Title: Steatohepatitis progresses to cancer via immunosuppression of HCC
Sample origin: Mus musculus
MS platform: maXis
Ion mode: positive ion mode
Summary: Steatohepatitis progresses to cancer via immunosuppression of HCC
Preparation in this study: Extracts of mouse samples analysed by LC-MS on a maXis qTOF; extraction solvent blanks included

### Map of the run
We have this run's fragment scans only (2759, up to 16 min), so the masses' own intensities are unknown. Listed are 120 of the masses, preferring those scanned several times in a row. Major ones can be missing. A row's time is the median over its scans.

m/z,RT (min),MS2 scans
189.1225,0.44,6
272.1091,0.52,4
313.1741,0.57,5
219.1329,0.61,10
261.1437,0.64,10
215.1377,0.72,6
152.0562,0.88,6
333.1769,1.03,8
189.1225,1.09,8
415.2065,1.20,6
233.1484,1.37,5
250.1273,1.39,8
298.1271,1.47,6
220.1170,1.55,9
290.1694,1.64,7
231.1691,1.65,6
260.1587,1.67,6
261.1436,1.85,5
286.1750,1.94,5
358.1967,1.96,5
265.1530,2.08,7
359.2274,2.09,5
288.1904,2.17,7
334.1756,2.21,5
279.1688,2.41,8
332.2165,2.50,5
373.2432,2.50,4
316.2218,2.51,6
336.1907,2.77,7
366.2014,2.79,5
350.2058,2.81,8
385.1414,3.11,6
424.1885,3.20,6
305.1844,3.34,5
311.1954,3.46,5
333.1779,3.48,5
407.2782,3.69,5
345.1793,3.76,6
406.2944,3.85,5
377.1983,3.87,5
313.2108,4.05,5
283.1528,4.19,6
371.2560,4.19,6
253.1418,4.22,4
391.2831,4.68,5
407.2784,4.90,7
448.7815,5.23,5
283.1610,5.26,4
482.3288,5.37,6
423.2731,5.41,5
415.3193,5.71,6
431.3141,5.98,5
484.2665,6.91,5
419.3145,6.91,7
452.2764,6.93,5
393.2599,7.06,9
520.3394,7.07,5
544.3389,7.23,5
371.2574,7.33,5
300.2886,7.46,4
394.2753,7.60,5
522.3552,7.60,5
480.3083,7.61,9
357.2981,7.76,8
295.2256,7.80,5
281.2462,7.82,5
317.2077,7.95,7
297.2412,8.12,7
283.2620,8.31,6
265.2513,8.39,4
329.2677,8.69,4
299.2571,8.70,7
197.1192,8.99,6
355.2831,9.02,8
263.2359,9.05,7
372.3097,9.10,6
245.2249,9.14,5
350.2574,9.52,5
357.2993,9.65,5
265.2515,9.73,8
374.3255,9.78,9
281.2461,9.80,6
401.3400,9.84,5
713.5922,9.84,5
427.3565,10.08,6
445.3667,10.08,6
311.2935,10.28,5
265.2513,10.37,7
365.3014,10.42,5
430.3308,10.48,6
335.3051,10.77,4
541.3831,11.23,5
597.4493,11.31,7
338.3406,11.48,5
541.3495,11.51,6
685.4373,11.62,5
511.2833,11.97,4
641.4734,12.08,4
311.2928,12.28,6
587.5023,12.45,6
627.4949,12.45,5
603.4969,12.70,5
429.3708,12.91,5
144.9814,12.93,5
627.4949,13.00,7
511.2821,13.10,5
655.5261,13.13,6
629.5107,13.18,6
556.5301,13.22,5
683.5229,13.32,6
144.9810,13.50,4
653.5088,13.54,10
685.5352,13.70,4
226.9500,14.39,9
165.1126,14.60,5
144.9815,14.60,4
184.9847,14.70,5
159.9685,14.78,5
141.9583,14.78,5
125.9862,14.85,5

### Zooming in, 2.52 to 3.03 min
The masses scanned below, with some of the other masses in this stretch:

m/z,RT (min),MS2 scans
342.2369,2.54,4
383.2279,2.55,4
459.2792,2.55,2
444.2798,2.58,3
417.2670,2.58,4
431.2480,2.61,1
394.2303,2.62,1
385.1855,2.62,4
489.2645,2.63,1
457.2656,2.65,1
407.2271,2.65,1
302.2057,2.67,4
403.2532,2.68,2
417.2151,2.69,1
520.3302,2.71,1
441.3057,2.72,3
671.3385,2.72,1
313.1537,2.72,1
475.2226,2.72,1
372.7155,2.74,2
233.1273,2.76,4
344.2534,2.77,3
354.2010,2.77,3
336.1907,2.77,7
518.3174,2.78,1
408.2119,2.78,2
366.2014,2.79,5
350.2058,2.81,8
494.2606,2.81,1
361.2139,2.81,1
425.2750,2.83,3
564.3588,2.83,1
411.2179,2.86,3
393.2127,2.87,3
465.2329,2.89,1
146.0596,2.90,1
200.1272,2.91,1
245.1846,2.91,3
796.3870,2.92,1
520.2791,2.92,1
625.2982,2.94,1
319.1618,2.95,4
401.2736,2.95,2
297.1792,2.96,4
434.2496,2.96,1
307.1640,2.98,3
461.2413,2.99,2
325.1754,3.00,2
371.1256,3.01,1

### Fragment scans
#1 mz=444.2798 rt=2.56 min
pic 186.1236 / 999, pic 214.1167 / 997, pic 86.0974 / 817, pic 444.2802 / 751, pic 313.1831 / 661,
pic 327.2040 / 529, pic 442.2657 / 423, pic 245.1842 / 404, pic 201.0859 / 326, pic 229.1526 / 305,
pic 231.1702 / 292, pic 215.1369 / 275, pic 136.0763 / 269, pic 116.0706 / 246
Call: Ion formula probably C20H38N5O6+. This scan alone may not settle the call. Confidence 0.81.
Candidates for C20H37N5O6 [M+H]+, with the chance of each:
  CC(C)CC(NC(=O)C(NC(=O)CNC(=O)CN)C(C)C)C(=O)NC(C(=O)O)C(C)C: 7%
  CCC(C)C(NC(=O)C(NC(=O)C(NC(=O)C(N)CC(N)=O)C(C)C)C(C)C)C(=O)O (in silico): 3%
  none of these: 90%
Peaks:
  86.0974 C5H12N+
  116.0706 C5H10NO2+
  136.0763 C8H10NO+
  186.1236 C8H16N3O2+
  201.0859 C8H13N2O4+
  214.1167 C9H16N3O3+
  231.1702 C11H23N2O3+
  245.1842 C12H25N2O3+
  444.2802 C20H38N5O6+ (precursor)

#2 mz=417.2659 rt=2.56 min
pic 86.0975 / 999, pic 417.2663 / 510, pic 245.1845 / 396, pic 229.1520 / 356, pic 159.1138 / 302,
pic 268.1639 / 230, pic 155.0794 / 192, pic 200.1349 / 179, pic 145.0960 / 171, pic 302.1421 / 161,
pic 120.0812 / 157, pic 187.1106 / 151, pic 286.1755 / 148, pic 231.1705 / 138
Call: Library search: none. No formula scored well. Fragments with one fitting formula: 145.0960 C6H13N2O2+, 120.0812 C8H10N+, 86.0975 C5H12N+.

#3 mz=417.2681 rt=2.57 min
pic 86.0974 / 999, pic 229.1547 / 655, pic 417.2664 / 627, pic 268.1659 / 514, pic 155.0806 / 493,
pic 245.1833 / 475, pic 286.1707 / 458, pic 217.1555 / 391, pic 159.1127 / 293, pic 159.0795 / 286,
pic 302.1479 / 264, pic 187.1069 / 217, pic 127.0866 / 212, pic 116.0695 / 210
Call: Ion formula probably C19H37N4O6+. Another ion of the same compound would help confirm this. Confidence 0.60.
Peaks:
  86.0974 C5H12N+
  116.0695 C5H10NO2+
  127.0866 C6H11N2O+
  155.0806 C7H11N2O2+
  159.0795 C11H11O+
  159.1127 C7H15N2O2+
  187.1069 C8H15N2O3+
  217.1555 C10H21N2O3+
  229.1547 C11H21N2O3+
  245.1833 C12H25N2O3+
  268.1659 C13H22N3O3+
  417.2664 C19H37N4O6+ (precursor)

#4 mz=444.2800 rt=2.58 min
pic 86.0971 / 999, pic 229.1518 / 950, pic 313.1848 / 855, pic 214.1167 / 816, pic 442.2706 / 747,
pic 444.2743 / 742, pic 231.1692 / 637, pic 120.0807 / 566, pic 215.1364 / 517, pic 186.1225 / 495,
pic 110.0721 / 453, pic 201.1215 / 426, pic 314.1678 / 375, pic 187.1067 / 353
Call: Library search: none. No formula scored well. Fragments with one fitting formula: 120.0807 C8H10N+, 86.0971 C5H12N+.

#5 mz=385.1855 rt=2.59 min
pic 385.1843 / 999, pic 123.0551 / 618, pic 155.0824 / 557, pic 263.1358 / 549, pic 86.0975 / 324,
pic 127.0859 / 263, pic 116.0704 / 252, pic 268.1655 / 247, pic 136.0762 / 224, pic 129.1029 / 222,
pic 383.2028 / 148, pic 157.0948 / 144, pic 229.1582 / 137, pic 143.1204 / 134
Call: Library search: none. No formula scored well. Fragments with one fitting formula: 129.1029 C6H13N2O+, 116.0704 C5H10NO2+, 86.0975 C5H12N+.

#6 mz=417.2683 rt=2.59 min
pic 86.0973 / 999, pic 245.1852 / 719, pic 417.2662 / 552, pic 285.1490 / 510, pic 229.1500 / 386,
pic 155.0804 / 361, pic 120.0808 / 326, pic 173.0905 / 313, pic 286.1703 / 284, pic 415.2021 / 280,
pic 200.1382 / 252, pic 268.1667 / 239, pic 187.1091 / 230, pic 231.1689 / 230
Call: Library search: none. No formula scored well. Fragments with one fitting formula: 120.0808 C8H10N+, 86.0973 C5H12N+.

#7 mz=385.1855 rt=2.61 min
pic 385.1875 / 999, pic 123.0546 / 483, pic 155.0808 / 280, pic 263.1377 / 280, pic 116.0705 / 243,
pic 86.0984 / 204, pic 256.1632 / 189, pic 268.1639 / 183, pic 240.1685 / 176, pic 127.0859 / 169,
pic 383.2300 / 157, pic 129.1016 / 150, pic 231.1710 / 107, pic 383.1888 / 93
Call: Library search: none. Candidate ion formulas, none certain: C20H25N4O4+, score 0.18. Fragments with one fitting formula: 116.0705 C5H10NO2+.

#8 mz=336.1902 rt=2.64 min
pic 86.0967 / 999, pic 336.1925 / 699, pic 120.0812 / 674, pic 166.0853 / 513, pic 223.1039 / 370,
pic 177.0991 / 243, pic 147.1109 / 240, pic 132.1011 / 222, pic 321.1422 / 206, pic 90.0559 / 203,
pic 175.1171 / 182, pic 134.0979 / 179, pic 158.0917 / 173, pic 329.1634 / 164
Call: Ion formula probably C17H26N3O4+. Confidence 0.59.
Candidates for C17H25N3O4 [M+H]+, with the chance of each:
  Leu-Gly-Phe, CC(C)CC(N)C(=O)NCC(=O)NC(Cc1ccccc1)C(=O)O: 19%
  Gly-Leu-Phe, CC(C)CC(NC(=O)CN)C(=O)NC(Cc1ccccc1)C(=O)O: 13%
  Gly-Ile-Phe, CCC(C)C(NC(=O)CN)C(=O)NC(Cc1ccccc1)C(=O)O: 5%
  CCCCC(NC(=O)C(Cc1ccccc1)NC(=O)CN)C(=O)O: 5%
  Ile-Gly-Phe, CCC(C)C(N)C(=O)NCC(=O)NC(Cc1ccccc1)C(=O)O: 5%
  none of these: 53%
Peaks:
  86.0967 C5H12N+
  90.0559 C3H8NO2+
  120.0812 C8H10N+
  132.1011 C6H14NO2+
  158.0917 C6H12N3O2+
  166.0853 C9H12NO2+
  336.1925 C17H26N3O4+ (precursor)

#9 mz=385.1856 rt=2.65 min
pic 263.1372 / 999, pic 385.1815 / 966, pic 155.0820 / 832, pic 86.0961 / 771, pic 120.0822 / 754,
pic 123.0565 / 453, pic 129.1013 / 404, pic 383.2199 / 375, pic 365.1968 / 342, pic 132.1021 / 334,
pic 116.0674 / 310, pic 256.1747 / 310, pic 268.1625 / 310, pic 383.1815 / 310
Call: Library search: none. No formula scored well. Fragments with one fitting formula: 86.0961 C5H12N+.

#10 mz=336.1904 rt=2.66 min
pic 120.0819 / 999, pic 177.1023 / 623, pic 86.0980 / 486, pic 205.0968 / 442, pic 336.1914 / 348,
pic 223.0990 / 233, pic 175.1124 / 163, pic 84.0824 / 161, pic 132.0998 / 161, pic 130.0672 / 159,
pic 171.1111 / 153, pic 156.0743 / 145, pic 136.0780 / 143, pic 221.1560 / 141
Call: Ion formula probably C17H26N3O4+. Confidence 0.59.
Candidates for C17H25N3O4 [M+H]+, with the chance of each:
  Phe-Gly-Leu, CC(C)CC(NC(=O)CNC(=O)C(N)Cc1ccccc1)C(=O)O: 19%
  Leu-Gly-Phe, CC(C)CC(N)C(=O)NCC(=O)NC(Cc1ccccc1)C(=O)O: 10%
  Gly-Phe-Leu, CC(C)CC(NC(=O)C(Cc1ccccc1)NC(=O)CN)C(=O)O: 5%
  Gly-Leu-Phe, CC(C)CC(NC(=O)CN)C(=O)NC(Cc1ccccc1)C(=O)O: 4%
  Ile-Gly-Phe, CCC(C)C(N)C(=O)NCC(=O)NC(Cc1ccccc1)C(=O)O: 4%
  none of these: 58%
Peaks:
  120.0819 C8H10N+
  171.1111 C8H15N2O2+
  175.1124 C12H15O+
  177.1023 C10H13N2O+
  205.0968 C11H13N2O2+
  336.1914 C17H26N3O4+ (precursor)

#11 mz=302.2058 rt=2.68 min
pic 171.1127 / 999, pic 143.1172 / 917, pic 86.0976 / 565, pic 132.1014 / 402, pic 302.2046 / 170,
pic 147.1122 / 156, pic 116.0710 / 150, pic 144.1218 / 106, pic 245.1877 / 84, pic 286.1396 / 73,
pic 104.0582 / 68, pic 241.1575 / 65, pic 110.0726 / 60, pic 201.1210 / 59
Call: Ion formula probably C14H28N3O4+. Confidence 0.79.
Candidates for C14H27N3O4 [M+H]+, with the chance of each:
  CC(C)CC(N)C(=O)NCC(=O)NC(CC(C)C)C(=O)O: 7%
  Gly-Leu-Leu, CC(C)CC(NC(=O)C(CC(C)C)NC(=O)CN)C(=O)O: 6%
  Gly-Leu-Ile, CCC(C)C(NC(=O)C(CC(C)C)NC(=O)CN)C(=O)O: 6%
  Gly-Ile-Leu, CCC(C)C(NC(=O)CN)C(=O)NC(CC(C)C)C(=O)O: 4%
  Ala-Val-Leu, CC(C)CC(NC(=O)C(NC(=O)C(C)N)C(C)C)C(=O)O: 3%
  none of these: 74%
Peaks:
  86.0976 C5H12N+
  116.0710 C5H10NO2+
  132.1014 C6H14NO2+
  143.1172 C7H15N2O+
  147.1122 C6H15N2O2+
  171.1127 C8H15N2O2+
  201.1210 C9H17N2O3+
  302.2046 C14H28N3O4+ (precursor)

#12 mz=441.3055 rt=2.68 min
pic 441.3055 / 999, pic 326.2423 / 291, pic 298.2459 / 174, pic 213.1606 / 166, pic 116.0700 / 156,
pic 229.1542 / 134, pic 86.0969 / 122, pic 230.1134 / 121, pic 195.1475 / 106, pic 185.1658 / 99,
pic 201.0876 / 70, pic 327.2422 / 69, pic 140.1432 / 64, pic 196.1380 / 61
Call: Ion formula probably C22H41N4O5+. Confidence 0.65.
Peaks:
  86.0969 C5H12N+
  116.0700 C5H10NO2+
  140.1432 C9H18N+
  185.1658 C10H21N2O+
  195.1475 C11H19N2O+
  201.0876 C8H13N2O4+
  213.1606 C11H21N2O2+
  229.1542 C11H21N2O3+
  230.1134 C9H16N3O4+
  298.2459 C16H32N3O2+
  326.2423 C17H32N3O3+
  327.2422 C21H31N2O+
  441.3055 C22H41N4O5+ (precursor)

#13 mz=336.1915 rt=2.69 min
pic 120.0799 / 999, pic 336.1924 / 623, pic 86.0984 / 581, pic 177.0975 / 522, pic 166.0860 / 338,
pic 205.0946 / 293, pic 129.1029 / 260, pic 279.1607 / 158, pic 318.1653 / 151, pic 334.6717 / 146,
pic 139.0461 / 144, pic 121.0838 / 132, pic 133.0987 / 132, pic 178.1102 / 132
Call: Ion formula probably C17H26N3O4+. Confidence 0.58.
Candidates for C17H25N3O4 [M+H]+, with the chance of each:
  Leu-Gly-Phe, CC(C)CC(N)C(=O)NCC(=O)NC(Cc1ccccc1)C(=O)O: 19%
  Gly-Phe-Leu, CC(C)CC(NC(=O)C(Cc1ccccc1)NC(=O)CN)C(=O)O: 6%
  Phe-Gly-Leu, CC(C)CC(NC(=O)CNC(=O)C(N)Cc1ccccc1)C(=O)O: 6%
  Gly-Leu-Phe, CC(C)CC(NC(=O)CN)C(=O)NC(Cc1ccccc1)C(=O)O: 5%
  Ile-Gly-Phe, CCC(C)C(N)C(=O)NCC(=O)NC(Cc1ccccc1)C(=O)O: 4%
  none of these: 60%
Peaks:
  120.0799 C8H10N+
  129.1029 C6H13N2O+
  166.0860 C9H12NO2+
  279.1607 C16H23O4+
  336.1924 C17H26N3O4+ (precursor)

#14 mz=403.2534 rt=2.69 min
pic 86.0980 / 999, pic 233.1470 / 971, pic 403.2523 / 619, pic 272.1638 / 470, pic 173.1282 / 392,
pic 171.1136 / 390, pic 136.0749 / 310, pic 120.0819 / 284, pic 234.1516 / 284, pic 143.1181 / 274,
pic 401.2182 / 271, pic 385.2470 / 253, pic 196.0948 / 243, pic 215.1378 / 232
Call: C18H35N4O6+; most likely C18H34N4O6 as [M+H]+. No structure assigned. This scan alone may not settle the call. Confidence 0.91.
Peaks:
  120.0819 C8H10N+
  136.0749 C8H10NO+
  143.1181 C7H15N2O+
  171.1136 C8H15N2O2+
  173.1282 C8H17N2O2+
  215.1378 C10H19N2O3+
  233.1470 C10H21N2O4+
  272.1638 C17H22NO2+
  385.2470 C18H33N4O5+
  403.2523 C18H35N4O6+ (precursor)

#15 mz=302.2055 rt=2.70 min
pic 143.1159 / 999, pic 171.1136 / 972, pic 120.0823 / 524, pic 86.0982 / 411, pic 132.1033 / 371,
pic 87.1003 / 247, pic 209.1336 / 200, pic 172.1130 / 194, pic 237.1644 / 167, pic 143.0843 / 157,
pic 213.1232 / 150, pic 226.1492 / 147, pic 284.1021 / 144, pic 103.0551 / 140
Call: Ion formula probably C14H28N3O4+. This scan alone may not settle the call. Much of the strong signal is not assigned to this ion.

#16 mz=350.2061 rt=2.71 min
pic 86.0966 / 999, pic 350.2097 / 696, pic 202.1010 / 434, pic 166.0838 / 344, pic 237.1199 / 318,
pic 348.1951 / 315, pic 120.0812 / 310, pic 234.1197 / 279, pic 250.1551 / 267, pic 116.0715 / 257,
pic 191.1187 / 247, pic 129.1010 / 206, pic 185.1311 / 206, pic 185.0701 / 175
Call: C18H28N3O4+; most likely C18H27N3O4 as [M+H]+. No structure assigned. This scan alone may not settle the call. Confidence 0.90.
Candidates for C18H27N3O4 [M+H]+, with the chance of each:
  Ala-Phe-Leu, CC(C)CC(NC(=O)C(Cc1ccccc1)NC(=O)C(C)N)C(=O)O: 19%
  Ala-Phe-Ile, CCC(C)C(NC(=O)C(Cc1ccccc1)NC(=O)C(C)N)C(=O)O: 7%
  Phe-Ala-Ile, CCC(C)C(NC(=O)C(C)NC(=O)C(N)Cc1ccccc1)C(=O)O: 3%
  none of these: 71%
Peaks:
  86.0966 C5H12N+
  116.0715 C5H10NO2+
  120.0812 C8H10N+
  129.1010 C6H13N2O+
  185.0701 C11H9N2O+
  185.1311 C14H17+
  191.1187 C11H15N2O+
  250.1551 C13H20N3O2+
  350.2097 C18H28N3O4+ (precursor)

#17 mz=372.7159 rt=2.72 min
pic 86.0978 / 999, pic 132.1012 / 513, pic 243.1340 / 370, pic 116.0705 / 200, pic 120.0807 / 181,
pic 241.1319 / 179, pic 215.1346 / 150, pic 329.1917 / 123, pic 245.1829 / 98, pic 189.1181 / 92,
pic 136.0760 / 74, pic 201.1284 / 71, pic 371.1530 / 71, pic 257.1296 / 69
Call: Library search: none. No formula scored well. Fragments with one fitting formula: 120.0807 C8H10N+, 116.0705 C5H10NO2+.

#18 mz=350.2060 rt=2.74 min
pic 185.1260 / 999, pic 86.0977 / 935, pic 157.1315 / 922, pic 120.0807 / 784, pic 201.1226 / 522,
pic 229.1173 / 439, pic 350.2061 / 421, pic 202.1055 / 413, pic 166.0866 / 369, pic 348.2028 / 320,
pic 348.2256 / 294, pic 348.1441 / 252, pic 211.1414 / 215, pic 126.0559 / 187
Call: Composition C18H28N3O4+; not identified further. This scan alone may not settle the call.

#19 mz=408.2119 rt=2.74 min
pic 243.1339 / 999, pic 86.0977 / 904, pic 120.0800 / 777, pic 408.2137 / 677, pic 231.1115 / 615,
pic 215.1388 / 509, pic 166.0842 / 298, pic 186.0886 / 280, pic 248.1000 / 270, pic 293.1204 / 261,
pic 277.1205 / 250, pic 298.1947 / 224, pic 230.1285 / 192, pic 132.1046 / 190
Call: Ion formula probably C20H30N3O6+. Confidence 0.59.
Candidates for C20H29N3O6 [M+H]+, with the chance of each:
  Ile-Glu-Phe, CCC(C)C(N)C(=O)NC(CCC(=O)O)C(=O)NC(Cc1ccccc1)C(=O)O: 25%
  Glu-Ile-Phe, CCC(C)C(NC(=O)C(N)CCC(=O)O)C(=O)NC(Cc1ccccc1)C(=O)O: 7%
  Leu-Glu-Phe, CC(C)CC(N)C(=O)NC(CCC(=O)O)C(=O)NC(Cc1ccccc1)C(=O)O: 7%
  none of these: 61%
Peaks:
  86.0977 C5H12N+
  120.0800 C8H10N+
  215.1388 C10H19N2O3+
  230.1285 C13H16N3O+
  231.1115 C13H15N2O2+
  243.1339 C11H19N2O4+
  277.1205 C19H17O2+
  408.2137 C20H30N3O6+ (precursor)

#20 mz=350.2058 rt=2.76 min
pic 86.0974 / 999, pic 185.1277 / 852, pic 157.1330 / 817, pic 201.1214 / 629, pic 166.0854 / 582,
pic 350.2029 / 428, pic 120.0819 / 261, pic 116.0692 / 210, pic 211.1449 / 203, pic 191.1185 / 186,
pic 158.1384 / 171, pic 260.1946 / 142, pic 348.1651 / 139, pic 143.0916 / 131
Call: Ion formula probably C18H28N3O4+. Confidence 0.59.
Candidates for C18H27N3O4 [M+H]+, with the chance of each:
  Leu-Ala-Phe, CC(C)CC(N)C(=O)NC(C)C(=O)NC(Cc1ccccc1)C(=O)O: 14%
  Ala-Leu-Phe, CC(C)CC(NC(=O)C(C)N)C(=O)NC(Cc1ccccc1)C(=O)O: 10%
  Ala-Ile-Phe, CCC(C)C(NC(=O)C(C)N)C(=O)NC(Cc1ccccc1)C(=O)O: 9%
  Ile-Ala-Phe, CCC(C)C(N)C(=O)NC(C)C(=O)NC(Cc1ccccc1)C(=O)O: 6%
  none of these: 61%
Peaks:
  86.0974 C5H12N+
  116.0692 C5H10NO2+
  120.0819 C8H10N+
  157.1330 C8H17N2O+
  166.0854 C9H12NO2+
  185.1277 C9H17N2O2+
  191.1185 C11H15N2O+
  201.1214 C9H17N2O3+
  211.1449 C11H19N2O2+
  350.2029 C18H28N3O4+ (precursor)

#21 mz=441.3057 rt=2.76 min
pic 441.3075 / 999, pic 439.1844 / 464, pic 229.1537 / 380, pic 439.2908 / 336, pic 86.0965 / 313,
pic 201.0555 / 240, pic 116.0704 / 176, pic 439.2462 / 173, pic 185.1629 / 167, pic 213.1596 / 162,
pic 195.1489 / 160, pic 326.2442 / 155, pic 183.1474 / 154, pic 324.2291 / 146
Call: C22H41N4O5+; most likely C22H40N4O5 as [M+H]+. No structure assigned. Confidence 0.88.
Peaks:
  86.0965 C5H12N+
  116.0704 C5H10NO2+
  183.1474 C10H19N2O+
  185.1629 C10H21N2O+
  195.1489 C11H19N2O+
  201.0555 C12H9O3+
  213.1596 C11H21N2O2+
  229.1537 C11H21N2O3+
  324.2291 C17H30N3O3+
  326.2442 C17H32N3O3+
  441.3075 C22H41N4O5+ (precursor)

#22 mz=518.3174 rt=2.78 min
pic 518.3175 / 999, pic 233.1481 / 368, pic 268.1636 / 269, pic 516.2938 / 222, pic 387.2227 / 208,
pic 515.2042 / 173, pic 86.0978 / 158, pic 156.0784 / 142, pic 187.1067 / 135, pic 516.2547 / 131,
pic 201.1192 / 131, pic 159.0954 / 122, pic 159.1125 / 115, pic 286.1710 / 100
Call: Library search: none. No formula scored well.

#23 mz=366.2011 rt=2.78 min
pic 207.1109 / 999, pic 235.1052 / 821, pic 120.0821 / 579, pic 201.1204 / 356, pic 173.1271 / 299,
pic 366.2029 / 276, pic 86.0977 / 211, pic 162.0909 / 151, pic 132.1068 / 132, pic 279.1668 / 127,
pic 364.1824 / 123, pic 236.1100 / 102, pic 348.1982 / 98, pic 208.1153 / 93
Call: C18H28N3O5+; most likely C18H27N3O5 as [M+H]+. No structure assigned. Confidence 0.94. Likely class: Polypeptides.
Candidates for C18H27N3O5 [M+H]+, with the chance of each:
  Ser-Phe-Ile, CCC(C)C(NC(=O)C(Cc1ccccc1)NC(=O)C(N)CO)C(=O)O: 17%
  none of these: 83%
Peaks:
  162.0909 C10H12NO+
  173.1271 C8H17N2O2+
  207.1109 C11H15N2O2+
  235.1052 C12H15N2O3+
  366.2029 C18H28N3O5+ (precursor)

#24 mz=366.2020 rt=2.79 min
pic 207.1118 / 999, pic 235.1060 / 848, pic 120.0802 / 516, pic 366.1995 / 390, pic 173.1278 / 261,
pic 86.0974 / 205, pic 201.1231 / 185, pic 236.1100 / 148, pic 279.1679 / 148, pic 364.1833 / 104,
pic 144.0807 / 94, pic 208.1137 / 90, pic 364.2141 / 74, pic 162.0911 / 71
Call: C18H28N3O5+; most likely C18H27N3O5 as [M+H]+. No structure assigned. Confidence 0.96. Likely class: Polypeptides.
Candidates for C18H27N3O5 [M+H]+, with the chance of each:
  Ser-Phe-Ile, CCC(C)C(NC(=O)C(Cc1ccccc1)NC(=O)C(N)CO)C(=O)O: 17%
  none of these: 83%
Peaks:
  86.0974 C5H12N+
  120.0802 C8H10N+
  144.0807 C10H10N+
  162.0911 C10H12NO+
  173.1278 C8H17N2O2+
  201.1231 C9H17N2O3+
  207.1118 C11H15N2O2+
  235.1060 C12H15N2O3+
  279.1679 C15H23N2O3+
  366.1995 C18H28N3O5+ (precursor)

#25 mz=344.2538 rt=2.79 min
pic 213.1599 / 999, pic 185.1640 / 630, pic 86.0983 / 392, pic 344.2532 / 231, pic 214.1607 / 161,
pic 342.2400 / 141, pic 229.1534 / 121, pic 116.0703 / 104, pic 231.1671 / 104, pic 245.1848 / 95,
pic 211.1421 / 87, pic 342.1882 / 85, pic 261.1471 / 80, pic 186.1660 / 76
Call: [M+H]+ of C17H33N3O4; a weak lead is Ile-Val-Leu, CCC(C)C(N)C(=O)NC(C(=O)NC(CC(C)C)C(=O)O)C(C)C or something close to it. Confidence 0.50. Likely class: Polypeptides.
Peaks:
  116.0703 C5H10NO2+
  185.1640 C10H21N2O+
  211.1421 C11H19N2O2+
  213.1599 C11H21N2O2+
  229.1534 C11H21N2O3+
  245.1848 C12H25N2O3+
  344.2532 C17H34N3O4+ (precursor)

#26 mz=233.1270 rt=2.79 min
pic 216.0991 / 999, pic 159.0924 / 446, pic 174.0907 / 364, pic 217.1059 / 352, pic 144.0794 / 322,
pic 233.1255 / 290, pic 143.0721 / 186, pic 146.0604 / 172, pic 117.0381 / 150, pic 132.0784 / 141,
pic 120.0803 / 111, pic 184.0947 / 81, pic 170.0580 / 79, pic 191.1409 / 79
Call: Composition C13H17N2O2+; not identified further. This scan alone may not settle the call.

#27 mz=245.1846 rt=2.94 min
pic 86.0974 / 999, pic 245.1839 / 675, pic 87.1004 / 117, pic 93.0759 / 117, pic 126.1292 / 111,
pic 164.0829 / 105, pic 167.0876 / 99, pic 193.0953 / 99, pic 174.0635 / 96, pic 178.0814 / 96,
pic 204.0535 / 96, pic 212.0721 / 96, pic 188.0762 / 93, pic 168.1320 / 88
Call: C12H25N2O3+; most likely C12H24N2O3 as [M+H]+. No structure assigned. Confidence 0.86. Likely class: Carboxylic acids and derivatives. This scan alone may not settle the call.
Candidates for C12H24N2O3 [M+H]+, with the chance of each:
  Leucylleucine, CC(C)CC(N)C(=O)NC(CC(C)C)C(=O)O: 9%
  H-Leu-Ile-OH, CCC(C)C(NC(=O)C(N)CC(C)C)C(=O)O: 6%
  none of these: 85%
Peaks:
  86.0974 C5H12N+
  245.1839 C12H25N2O3+ (precursor)

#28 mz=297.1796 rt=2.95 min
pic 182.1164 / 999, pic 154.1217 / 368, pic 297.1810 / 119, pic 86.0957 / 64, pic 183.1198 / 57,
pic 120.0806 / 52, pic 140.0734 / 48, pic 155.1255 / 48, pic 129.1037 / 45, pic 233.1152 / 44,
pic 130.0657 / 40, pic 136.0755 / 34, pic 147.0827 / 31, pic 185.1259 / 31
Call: C15H25N2O4+; most likely C15H24N2O4 as [M+H]+. No structure assigned. Confidence 0.71.
Peaks:
  86.0957 C5H12N+
  120.0806 C8H10N+
  130.0657 C9H8N+
  154.1217 C9H16NO+
  182.1164 C10H16NO2+
  233.1152 C14H17O3+
  297.1810 C15H25N2O4+ (precursor)

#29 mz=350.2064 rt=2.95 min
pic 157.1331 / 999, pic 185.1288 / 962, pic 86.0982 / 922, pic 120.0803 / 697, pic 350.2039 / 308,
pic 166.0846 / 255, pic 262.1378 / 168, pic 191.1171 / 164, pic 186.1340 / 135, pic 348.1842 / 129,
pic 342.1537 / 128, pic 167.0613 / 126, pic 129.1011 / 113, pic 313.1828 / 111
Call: C18H28N3O4+; most likely C18H27N3O4 as [M+H]+. No structure assigned. Confidence 0.84.
Candidates for C18H27N3O4 [M+H]+, with the chance of each:
  Ala-Leu-Phe, CC(C)CC(NC(=O)C(C)N)C(=O)NC(Cc1ccccc1)C(=O)O: 14%
  Leu-Ala-Phe, CC(C)CC(N)C(=O)NC(C)C(=O)NC(Cc1ccccc1)C(=O)O: 13%
  Ala-Ile-Phe, CCC(C)C(NC(=O)C(C)N)C(=O)NC(Cc1ccccc1)C(=O)O: 9%
  Ile-Ala-Phe, CCC(C)C(N)C(=O)NC(C)C(=O)NC(Cc1ccccc1)C(=O)O: 6%
  CNCC(=O)NC(CC(C)C)C(=O)NC(Cc1ccccc1)C(=O)O (in silico): 3%
  none of these: 55%
Peaks:
  120.0803 C8H10N+
  129.1011 C6H13N2O+
  157.1331 C8H17N2O+
  166.0846 C9H12NO2+
  167.0613 C11H7N2+
  185.1288 C9H17N2O2+
  191.1171 C11H15N2O+
  350.2039 C18H28N3O4+ (precursor)

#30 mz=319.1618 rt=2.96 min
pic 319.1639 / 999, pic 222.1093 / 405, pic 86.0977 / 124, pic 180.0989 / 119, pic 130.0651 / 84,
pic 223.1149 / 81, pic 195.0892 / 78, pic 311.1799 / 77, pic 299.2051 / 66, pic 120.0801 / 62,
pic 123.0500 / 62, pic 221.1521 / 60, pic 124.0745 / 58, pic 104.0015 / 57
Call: Appears at about the same time as scan 28, and together they fit one molecule, C15H24N2O4, as [M+H]+ there and [M+Na]+ here. Without that clue: Ion formula probably C17H23N2O4+. This scan alone may not settle the call.

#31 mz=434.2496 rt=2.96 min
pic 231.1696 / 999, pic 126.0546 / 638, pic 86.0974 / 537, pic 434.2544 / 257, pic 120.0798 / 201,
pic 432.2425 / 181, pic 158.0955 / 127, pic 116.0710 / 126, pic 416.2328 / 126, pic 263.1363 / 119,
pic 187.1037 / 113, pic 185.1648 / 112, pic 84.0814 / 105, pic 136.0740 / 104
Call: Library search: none. No formula scored well. Neutral losses: C8H13NO5 to 231.1696. Fragments with one fitting formula: 116.0710 C5H10NO2+, 86.0974 C5H12N+, 84.0814 C5H10N+.

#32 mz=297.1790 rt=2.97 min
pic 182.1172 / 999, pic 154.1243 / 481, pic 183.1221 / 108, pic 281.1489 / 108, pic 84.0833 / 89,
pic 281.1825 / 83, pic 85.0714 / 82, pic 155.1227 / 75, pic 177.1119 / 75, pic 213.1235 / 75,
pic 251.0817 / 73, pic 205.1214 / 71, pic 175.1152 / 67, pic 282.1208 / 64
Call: Ion formula probably C15H25N2O4+. Confidence 0.55.
Peaks:
  182.1172 C10H16NO2+
  205.1214 C13H17O2+
  213.1235 C10H17N2O3+
  281.1489 C14H21N2O4+

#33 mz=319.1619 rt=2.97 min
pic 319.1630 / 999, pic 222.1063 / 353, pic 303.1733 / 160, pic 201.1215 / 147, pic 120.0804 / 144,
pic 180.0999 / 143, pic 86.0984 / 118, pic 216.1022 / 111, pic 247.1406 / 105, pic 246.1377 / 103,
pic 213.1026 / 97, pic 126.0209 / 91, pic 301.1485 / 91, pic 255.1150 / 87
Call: Elutes with scan 28, and the two masses fit one molecule, C15H24N2O4, as [M+H]+ there and [M+Na]+ here. Without that clue: Ion formula probably C17H23N2O4+. This scan alone may not settle the call.

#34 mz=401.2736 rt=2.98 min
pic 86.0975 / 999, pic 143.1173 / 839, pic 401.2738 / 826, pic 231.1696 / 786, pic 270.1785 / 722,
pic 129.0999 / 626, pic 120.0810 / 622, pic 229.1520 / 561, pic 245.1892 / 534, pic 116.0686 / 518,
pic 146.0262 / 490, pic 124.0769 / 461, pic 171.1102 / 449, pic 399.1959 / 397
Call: C19H37N4O5+; most likely C19H36N4O5 as [M+H]+. No structure assigned. This scan alone may not settle the call. Confidence 0.90.
Peaks:
  86.0975 C5H12N+
  120.0810 C8H10N+
  143.1173 C7H15N2O+
  229.1520 C11H21N2O3+
  231.1696 C11H23N2O3+
  245.1892 C17H25O+
  270.1785 C13H24N3O3+
  401.2738 C19H37N4O5+ (precursor)

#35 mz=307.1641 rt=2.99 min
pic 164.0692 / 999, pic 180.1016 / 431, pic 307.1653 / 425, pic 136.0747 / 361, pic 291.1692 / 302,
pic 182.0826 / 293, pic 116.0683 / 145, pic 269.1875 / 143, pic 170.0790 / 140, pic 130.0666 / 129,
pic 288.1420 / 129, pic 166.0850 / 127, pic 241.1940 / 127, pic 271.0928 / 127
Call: Ion formula probably C16H23N2O4+. This scan alone may not settle the call. Confidence 0.81.
Peaks:
  136.0747 C8H10NO+
  164.0692 C9H10NO2+
  166.0850 C9H12NO2+
  180.1016 C10H14NO2+
  307.1653 C16H23N2O4+ (precursor)

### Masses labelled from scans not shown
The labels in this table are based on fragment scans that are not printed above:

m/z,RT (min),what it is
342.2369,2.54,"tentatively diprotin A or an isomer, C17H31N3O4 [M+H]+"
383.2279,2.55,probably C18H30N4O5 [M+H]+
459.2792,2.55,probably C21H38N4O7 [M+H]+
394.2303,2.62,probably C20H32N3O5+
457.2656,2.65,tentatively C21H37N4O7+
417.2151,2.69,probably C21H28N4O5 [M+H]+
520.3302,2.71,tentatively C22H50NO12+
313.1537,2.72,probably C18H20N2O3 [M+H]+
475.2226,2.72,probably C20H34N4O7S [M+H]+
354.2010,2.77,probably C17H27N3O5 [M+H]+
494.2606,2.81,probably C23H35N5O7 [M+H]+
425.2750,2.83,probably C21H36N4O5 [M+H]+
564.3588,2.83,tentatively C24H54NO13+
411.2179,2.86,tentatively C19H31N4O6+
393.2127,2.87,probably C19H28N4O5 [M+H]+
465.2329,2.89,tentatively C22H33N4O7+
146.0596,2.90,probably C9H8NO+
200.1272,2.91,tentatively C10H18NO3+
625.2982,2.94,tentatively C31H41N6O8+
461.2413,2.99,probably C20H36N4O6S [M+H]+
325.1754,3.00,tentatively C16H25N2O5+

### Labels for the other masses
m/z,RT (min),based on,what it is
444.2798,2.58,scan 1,tentatively C20H38N5O6+
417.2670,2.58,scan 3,tentatively C19H37N4O6+
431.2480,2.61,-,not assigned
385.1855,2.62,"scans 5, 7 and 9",not assigned
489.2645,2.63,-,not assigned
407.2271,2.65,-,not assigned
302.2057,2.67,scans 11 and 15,tentatively C14H28N3O4+
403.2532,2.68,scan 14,probably C18H34N4O6 [M+H]+
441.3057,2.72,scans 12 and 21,probably C22H40N4O5 [M+H]+
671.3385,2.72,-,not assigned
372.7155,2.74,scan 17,not assigned
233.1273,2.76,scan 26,probably C13H17N2O2+
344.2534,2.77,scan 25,"tentatively Ile-Val-Leu or an isomer, C17H33N3O4 [M+H]+"
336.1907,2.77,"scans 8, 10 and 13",tentatively C17H26N3O4+
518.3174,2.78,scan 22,not assigned
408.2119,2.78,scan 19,tentatively C20H30N3O6+
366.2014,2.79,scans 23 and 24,probably C18H27N3O5 [M+H]+
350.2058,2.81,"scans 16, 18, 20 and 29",probably C18H27N3O4 [M+H]+
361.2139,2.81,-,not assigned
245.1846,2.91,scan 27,probably C12H24N2O3 [M+H]+
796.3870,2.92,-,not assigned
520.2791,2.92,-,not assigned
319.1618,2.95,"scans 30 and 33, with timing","tentatively C17H23N2O4+, though it may just be [M+Na]+ of the molecule that gives 297.1792 (C15H24N2O4)"
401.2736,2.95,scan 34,probably C19H36N4O5 [M+H]+
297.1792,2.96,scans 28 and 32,probably C15H24N2O4 [M+H]+
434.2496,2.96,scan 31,not assigned
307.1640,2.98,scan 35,tentatively C16H23N2O4+
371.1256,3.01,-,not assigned